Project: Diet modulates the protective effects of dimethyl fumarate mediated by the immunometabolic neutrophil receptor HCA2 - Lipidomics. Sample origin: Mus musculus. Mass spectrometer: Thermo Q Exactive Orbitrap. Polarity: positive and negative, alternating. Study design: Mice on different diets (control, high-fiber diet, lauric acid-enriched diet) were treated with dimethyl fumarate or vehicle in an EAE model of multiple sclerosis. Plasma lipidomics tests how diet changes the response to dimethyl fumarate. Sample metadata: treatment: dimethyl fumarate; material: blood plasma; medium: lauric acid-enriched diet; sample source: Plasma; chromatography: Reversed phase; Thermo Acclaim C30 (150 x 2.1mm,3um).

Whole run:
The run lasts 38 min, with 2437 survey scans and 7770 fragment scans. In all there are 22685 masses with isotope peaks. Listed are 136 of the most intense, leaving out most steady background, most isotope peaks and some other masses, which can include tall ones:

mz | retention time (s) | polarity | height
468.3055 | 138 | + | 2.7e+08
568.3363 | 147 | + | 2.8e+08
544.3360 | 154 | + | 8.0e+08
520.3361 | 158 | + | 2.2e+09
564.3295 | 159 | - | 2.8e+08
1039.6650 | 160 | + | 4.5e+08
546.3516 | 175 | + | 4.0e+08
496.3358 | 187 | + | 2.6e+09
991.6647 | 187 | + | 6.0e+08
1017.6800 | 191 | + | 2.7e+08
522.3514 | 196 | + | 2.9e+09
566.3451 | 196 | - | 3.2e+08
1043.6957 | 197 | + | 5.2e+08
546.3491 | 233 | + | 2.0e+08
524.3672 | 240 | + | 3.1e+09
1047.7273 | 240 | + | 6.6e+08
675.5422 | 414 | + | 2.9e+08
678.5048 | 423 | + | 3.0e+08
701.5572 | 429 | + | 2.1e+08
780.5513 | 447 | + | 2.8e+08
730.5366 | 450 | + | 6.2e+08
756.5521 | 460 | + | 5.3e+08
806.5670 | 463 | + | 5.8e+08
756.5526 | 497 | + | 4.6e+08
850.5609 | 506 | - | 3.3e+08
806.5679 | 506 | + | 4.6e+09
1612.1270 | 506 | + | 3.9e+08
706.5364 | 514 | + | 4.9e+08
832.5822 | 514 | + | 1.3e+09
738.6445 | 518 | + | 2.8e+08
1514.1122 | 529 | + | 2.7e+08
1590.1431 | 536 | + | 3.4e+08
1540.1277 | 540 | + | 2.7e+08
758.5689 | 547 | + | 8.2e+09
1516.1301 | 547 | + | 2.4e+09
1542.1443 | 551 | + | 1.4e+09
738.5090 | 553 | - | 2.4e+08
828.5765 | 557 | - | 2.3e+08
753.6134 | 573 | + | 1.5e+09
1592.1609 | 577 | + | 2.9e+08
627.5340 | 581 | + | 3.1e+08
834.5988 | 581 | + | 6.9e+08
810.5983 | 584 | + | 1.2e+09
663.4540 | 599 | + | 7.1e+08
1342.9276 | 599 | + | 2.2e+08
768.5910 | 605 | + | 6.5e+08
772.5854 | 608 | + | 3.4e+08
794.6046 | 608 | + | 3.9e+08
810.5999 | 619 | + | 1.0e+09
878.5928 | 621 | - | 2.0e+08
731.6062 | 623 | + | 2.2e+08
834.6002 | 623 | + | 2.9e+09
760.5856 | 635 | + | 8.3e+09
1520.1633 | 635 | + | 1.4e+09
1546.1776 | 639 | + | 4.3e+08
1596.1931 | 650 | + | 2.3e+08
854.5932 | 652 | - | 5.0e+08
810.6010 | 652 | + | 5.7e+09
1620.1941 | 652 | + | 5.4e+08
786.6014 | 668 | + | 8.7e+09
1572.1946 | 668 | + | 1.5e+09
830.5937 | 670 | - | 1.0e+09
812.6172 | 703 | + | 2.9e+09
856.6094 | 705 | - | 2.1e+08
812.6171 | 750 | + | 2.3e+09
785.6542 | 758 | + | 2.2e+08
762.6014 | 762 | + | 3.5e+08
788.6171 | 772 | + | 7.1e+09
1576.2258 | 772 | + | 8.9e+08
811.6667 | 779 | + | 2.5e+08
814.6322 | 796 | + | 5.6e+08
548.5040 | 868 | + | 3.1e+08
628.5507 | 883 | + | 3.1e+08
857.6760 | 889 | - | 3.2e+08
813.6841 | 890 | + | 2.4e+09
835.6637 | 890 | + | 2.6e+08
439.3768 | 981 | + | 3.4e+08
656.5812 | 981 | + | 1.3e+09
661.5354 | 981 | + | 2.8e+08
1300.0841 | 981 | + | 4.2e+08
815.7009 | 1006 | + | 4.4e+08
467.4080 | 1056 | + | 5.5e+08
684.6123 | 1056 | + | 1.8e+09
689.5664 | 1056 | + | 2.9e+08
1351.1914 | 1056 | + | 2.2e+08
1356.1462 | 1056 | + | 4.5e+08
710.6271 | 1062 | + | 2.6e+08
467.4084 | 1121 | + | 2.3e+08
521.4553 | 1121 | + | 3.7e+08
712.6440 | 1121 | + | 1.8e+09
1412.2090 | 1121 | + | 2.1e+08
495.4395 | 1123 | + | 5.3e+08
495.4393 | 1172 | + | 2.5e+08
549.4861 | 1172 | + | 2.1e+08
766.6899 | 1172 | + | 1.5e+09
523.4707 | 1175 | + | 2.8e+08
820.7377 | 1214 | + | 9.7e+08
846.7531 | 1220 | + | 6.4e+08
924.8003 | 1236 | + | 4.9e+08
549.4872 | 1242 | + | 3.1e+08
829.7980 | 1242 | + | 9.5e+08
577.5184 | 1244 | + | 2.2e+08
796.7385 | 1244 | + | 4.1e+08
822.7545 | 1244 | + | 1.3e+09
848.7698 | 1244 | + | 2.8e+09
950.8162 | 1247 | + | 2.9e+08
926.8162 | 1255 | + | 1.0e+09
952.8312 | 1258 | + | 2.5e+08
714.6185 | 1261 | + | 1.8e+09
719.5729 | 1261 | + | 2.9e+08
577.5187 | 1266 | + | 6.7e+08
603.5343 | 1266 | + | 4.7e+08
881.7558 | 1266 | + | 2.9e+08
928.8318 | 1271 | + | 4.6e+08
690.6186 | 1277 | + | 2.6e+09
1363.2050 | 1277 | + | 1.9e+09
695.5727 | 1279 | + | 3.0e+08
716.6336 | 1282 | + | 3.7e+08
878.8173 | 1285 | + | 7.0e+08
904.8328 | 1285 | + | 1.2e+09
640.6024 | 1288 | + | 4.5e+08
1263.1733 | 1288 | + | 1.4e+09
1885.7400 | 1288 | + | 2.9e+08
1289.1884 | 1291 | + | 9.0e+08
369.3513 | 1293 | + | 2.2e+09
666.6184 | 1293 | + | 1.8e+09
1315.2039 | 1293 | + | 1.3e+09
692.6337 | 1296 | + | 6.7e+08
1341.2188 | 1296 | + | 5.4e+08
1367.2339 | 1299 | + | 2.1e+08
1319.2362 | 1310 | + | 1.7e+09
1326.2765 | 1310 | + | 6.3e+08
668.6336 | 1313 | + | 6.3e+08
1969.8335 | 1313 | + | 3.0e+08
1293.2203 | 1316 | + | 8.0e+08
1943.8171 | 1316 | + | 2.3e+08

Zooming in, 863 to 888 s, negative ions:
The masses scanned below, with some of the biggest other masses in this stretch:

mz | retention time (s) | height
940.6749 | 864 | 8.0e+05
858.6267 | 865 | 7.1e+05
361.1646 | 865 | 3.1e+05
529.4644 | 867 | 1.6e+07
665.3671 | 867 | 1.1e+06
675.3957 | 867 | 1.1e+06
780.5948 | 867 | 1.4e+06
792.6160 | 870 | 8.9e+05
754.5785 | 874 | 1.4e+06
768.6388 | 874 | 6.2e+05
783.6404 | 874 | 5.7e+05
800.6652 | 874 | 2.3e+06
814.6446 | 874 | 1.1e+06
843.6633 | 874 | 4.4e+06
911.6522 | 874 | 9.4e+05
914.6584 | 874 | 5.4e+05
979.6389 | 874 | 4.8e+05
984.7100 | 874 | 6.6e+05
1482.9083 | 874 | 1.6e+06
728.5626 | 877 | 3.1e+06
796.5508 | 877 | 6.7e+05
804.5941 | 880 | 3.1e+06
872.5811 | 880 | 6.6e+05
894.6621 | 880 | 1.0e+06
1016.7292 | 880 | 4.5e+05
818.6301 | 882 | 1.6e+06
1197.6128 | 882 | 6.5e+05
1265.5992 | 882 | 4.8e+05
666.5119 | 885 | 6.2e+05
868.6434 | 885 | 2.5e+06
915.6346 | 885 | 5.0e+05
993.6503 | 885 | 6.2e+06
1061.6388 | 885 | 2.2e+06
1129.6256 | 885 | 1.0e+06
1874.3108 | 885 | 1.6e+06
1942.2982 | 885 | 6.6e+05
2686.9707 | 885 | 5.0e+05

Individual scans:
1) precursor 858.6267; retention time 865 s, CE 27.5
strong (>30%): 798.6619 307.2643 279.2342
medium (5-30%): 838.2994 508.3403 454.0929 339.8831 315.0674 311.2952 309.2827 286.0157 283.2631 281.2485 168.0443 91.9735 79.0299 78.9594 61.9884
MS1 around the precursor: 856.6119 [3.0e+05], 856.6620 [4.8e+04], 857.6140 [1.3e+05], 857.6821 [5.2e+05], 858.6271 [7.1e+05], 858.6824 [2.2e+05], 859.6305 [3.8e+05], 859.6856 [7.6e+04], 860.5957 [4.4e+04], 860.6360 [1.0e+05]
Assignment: Best ion formula, uncertain: C47H89NO10P-.
Peak formulas, by exact mass: 78.9594 O3P-; 168.0443 C4H11NO4P-; 279.2342 C18H31O2-; 281.2485 C18H33O2-; 283.2631 C18H35O2-; 307.2643 C20H35O2-; 309.2827 C20H37O2-; 311.2952 C20H39O2-; 508.3403 C25H51NO7P-

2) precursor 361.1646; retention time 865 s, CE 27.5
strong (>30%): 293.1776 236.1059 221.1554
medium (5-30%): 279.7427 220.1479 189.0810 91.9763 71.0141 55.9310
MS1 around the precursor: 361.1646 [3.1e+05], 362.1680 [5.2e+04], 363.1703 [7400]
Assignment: Tentative formulas, best first: C20H25O6-, score 0.78. The first would be C20H26O6 as [M-H]-. If C20H25O6-: fragments: 221.1554 C14H21O2-, 71.0141 C3H3O2-. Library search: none.

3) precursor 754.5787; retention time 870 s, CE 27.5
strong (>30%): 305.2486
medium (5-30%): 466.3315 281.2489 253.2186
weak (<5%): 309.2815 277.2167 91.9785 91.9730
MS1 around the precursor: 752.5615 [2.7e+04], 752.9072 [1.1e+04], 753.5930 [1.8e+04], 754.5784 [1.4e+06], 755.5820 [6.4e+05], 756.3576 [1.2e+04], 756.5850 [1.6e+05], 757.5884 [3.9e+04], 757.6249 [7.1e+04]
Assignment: Likely formula C43H82NO7P ([M-H]-, ion C43H81NO7P-).
Peak formulas, by exact mass: 253.2186 C16H29O2-; 277.2167 C18H29O2-; 281.2489 C18H33O2-; 305.2486 C20H33O2-; 309.2815 C20H37O2-; 466.3315 C23H49NO6P-

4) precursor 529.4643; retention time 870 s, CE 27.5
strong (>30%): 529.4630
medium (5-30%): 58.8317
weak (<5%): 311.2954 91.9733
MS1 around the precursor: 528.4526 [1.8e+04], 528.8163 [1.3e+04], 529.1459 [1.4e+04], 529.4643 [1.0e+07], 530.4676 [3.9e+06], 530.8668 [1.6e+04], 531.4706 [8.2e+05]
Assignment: Best ion formula, uncertain: C35H61O3-. This scan alone may not settle the call.

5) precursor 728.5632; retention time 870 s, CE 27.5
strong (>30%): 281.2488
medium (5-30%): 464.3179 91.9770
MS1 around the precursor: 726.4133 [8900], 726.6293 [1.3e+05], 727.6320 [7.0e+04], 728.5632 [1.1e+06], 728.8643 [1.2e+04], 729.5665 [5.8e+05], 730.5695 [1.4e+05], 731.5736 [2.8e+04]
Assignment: Best ion formula, uncertain: C41H79NO7P-. Likely class: Glycerophospholipids.
Peak formulas, by exact mass: 281.2488 C18H33O2-; 464.3179 C23H47NO6P-

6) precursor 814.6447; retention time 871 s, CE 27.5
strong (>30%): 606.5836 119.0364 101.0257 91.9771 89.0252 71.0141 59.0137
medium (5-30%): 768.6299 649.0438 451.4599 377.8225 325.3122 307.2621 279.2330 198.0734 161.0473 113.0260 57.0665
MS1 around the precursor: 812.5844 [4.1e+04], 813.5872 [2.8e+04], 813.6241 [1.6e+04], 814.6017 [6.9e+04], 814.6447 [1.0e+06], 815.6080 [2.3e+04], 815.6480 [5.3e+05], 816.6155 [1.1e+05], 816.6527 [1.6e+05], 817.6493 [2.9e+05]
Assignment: Composition C46H88NO10-; not identified further. Likely class: Sphingolipids. Another ion of the same compound would help confirm this.
Peak formulas, by exact mass: 59.0137 C2H3O2-; 71.0141 C3H3O2-; 89.0252 C3H5O3-; 101.0257 C4H5O3-; 113.0260 C5H5O3-; 119.0364 C4H7O4-; 161.0473 C6H9O5-; 279.2330 C18H31O2-; 325.3122 C21H41O2-; 606.5836 C39H76NO3-

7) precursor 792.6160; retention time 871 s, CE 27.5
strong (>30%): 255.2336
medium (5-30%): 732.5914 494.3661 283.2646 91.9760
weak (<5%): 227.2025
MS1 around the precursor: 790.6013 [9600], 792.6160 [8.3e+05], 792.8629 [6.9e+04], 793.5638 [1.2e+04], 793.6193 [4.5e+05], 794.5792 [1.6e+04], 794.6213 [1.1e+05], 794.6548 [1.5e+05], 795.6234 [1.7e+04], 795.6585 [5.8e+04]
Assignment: A weak lead: PC O-34:0, C42H86NO7P, [M+HCOO]-. This scan alone may not settle the call.
Peak formulas, by exact mass: 227.2025 C14H27O2-; 255.2336 C16H31O2-; 283.2646 C18H35O2-; 494.3661 C25H53NO6P-; 732.5914 C41H83NO7P-

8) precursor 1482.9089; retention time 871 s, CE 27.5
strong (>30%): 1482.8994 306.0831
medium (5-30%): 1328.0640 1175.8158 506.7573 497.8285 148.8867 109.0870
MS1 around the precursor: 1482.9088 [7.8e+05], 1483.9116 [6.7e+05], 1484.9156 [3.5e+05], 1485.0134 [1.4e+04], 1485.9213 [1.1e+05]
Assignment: Best ion formula, uncertain: C73H132N3O27-. Likely class: Sphingolipids. This scan alone may not settle the call.
Peak formulas, by exact mass: 306.0831 C11H16NO9-; 1482.8994 C73H132N3O27- (precursor)

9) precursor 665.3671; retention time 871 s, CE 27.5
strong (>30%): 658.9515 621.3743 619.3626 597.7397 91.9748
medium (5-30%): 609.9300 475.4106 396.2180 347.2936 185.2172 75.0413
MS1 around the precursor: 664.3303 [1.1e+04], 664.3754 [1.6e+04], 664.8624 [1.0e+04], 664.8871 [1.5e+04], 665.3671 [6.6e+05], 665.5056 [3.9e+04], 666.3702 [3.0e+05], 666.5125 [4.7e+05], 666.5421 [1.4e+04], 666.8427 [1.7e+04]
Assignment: Mass differences fit CH2O2 to 619.3626. Tentative formulas, best first: C34H53N2O11-, score 0.16. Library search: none.

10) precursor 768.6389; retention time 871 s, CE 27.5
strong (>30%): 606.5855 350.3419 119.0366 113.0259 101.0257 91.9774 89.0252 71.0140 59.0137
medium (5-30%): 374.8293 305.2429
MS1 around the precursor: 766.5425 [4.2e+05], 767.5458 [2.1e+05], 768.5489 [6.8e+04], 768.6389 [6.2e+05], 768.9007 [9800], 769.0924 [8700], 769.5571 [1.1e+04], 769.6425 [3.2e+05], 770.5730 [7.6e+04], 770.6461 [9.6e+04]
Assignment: Likely formula C45H87NO8 ([M-H]-, ion C45H86NO8-). Likely class: Sphingolipids.
Peak formulas, by exact mass: 59.0137 C2H3O2-; 71.0140 C3H3O2-; 89.0252 C3H5O3-; 101.0257 C4H5O3-; 113.0259 C5H5O3-; 119.0366 C4H7O4-; 350.3419 C23H44NO-; 606.5855 C39H76NO3-

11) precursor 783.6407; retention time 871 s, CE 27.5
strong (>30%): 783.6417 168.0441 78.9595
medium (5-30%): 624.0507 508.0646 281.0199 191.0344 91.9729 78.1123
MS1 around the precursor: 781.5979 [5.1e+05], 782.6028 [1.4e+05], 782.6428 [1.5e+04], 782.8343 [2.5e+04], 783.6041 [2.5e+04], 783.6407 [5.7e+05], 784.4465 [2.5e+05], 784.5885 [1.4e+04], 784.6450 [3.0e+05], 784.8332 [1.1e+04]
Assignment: Best ion formula, uncertain: C45H88N2O6P-. Another ion of the same compound would help confirm this.
Peak formulas, by exact mass: 78.9595 O3P-; 168.0441 C4H11NO4P-; 783.6417 C45H88N2O6P- (precursor)

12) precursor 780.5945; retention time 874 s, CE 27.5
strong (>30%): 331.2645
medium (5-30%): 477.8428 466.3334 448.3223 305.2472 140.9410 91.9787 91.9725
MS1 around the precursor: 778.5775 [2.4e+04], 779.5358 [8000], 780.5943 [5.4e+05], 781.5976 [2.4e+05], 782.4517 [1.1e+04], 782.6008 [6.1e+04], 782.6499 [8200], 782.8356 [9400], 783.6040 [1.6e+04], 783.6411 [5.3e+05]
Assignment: Likely the lipid PE O-40:4 (C45H84NO7P, [M-H]-).
Peak formulas, by exact mass: 305.2472 C20H33O2-; 331.2645 C22H35O2-; 448.3223 C23H47NO5P-; 466.3334 C23H49NO6P-

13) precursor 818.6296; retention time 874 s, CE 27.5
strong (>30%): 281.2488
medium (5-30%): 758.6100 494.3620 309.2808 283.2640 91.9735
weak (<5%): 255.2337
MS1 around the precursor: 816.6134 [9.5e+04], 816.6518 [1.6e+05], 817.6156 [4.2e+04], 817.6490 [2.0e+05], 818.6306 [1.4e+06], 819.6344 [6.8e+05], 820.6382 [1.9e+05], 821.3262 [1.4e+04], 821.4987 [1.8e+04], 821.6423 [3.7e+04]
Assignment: A weak lead: PC O-36:1, C44H88NO7P, [M+HCOO]-.
Peak formulas, by exact mass: 255.2337 C16H31O2-; 281.2488 C18H33O2-; 283.2640 C18H35O2-; 309.2808 C20H37O2-; 494.3620 C25H53NO6P-; 758.6100 C43H85NO7P-

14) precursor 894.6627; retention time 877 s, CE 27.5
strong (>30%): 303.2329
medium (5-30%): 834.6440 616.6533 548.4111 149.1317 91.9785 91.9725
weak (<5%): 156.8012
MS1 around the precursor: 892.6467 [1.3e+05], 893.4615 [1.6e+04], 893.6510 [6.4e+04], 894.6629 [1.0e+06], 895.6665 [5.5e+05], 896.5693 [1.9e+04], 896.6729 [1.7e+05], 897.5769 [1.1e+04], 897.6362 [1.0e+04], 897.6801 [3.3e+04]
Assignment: Likely formula C50H92NO7P ([M+HCOO]-, ion C51H93NO9P-). Likely class: Glycerophospholipids. This scan alone may not settle the call.
Peak formulas, by exact mass: 303.2329 C20H31O2-; 548.4111 C29H59NO6P-; 834.6440 C49H89NO7P-

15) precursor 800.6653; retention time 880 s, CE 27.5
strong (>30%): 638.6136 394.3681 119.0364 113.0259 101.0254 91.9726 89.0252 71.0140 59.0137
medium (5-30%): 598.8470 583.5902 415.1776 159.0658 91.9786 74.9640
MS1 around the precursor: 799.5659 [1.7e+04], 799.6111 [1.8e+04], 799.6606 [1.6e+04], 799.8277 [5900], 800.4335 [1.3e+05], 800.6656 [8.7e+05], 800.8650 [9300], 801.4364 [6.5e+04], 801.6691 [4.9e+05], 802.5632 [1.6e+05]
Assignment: A weak lead: HexCer 40:0;O3, C46H91NO9, [M-H]-.
Peak formulas, by exact mass: 59.0137 C2H3O2-; 71.0140 C3H3O2-; 89.0252 C3H5O3-; 101.0254 C4H5O3-; 113.0259 C5H5O3-; 119.0364 C4H7O4-; 159.0658 C7H11O4-; 394.3681 C25H48NO2-; 638.6136 C40H80NO4-

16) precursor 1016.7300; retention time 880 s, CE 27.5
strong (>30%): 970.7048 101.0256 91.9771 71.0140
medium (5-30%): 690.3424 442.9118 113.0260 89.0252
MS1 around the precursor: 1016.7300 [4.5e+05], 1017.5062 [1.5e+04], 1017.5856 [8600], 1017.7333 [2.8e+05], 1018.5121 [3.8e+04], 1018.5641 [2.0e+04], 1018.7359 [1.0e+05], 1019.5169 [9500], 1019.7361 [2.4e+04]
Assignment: Best ion formula, uncertain: C55H102NO15-.
Peak formulas, by exact mass: 71.0140 C3H3O2-; 89.0252 C3H5O3-; 101.0256 C4H5O3-; 113.0260 C5H5O3-

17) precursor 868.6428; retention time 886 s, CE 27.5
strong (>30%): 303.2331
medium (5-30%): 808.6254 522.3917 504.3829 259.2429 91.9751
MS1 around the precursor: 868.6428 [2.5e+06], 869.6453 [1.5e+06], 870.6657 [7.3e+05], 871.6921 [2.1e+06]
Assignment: Likely the lipid PC O-40:4 (C48H90NO7P, [M+HCOO]-).
Peak formulas, by exact mass: 259.2429 C19H31-; 303.2331 C20H31O2-; 504.3829 C27H55NO5P-; 522.3917 C27H57NO6P-; 808.6254 C47H87NO7P-

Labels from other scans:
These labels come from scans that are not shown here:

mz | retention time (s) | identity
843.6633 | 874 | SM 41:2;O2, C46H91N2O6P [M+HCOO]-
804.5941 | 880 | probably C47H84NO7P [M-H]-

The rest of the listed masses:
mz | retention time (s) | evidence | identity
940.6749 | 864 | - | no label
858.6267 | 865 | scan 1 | tentatively C47H89NO10P-
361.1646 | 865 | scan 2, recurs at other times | no label (perhaps background, or a peak's tail)
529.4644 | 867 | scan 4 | tentatively C35H61O3-
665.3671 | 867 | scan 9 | no label
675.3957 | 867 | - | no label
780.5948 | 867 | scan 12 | likely PE O-40:4, C45H84NO7P [M-H]-
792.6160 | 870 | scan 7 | tentatively PC O-34:0, C42H86NO7P [M+HCOO]-
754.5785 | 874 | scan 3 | probably C43H82NO7P [M-H]-
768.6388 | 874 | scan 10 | probably C45H87NO8 [M-H]-
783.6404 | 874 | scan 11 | tentatively C45H88N2O6P-
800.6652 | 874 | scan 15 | tentatively HexCer 40:0;O3, C46H91NO9 [M-H]-
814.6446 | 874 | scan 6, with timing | probably [M+HCOO]- of the molecule that gives 768.6388 (C45H87NO8)
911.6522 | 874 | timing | probably [M+HCOO+HCOONa]- of the molecule that gives 843.6633 (SM 41:2;O2)
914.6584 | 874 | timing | probably [M+CF3COO]- of the molecule that gives 800.6652 (tentatively HexCer 40:0;O3)
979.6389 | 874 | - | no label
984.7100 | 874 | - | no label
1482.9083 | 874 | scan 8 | tentatively C73H132N3O27-
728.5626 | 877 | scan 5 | tentatively C41H79NO7P-
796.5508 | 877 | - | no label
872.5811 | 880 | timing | probably [M-H+HCOONa]- of the molecule that gives 804.5941 (C47H84NO7P)
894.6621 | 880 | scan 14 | probably C50H92NO7P [M+HCOO]-
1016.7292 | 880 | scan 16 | tentatively C55H102NO15-
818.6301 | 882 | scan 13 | tentatively PC O-36:1, C44H88NO7P [M+HCOO]-
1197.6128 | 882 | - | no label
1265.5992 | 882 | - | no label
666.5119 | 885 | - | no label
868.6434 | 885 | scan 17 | likely PC O-40:4, C48H90NO7P [M+HCOO]-
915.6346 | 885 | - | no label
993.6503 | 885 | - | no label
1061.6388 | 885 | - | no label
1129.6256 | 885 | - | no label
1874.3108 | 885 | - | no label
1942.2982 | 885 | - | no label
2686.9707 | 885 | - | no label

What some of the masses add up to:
- At 874 s, 2 masses probably come from one molecule, SM 41:2;O2 (C46H91N2O6P): 843.6633 [M+HCOO]- and 911.6522 [M+HCOO+HCOONa]-.
- At 874 s, 2 masses probably come from one molecule, tentatively HexCer 40:0;O3 (C46H91NO9): 800.6652 [M-H]- and 914.6584 [M+CF3COO]-.
- At 874 s, 2 masses probably come from one molecule, C45H87NO8: 768.6388 [M-H]- and 814.6446 [M+HCOO]-.
- At 880 s, 2 masses probably come from one molecule, C47H84NO7P: 804.5941 [M-H]- and 872.5811 [M-H+HCOONa]-.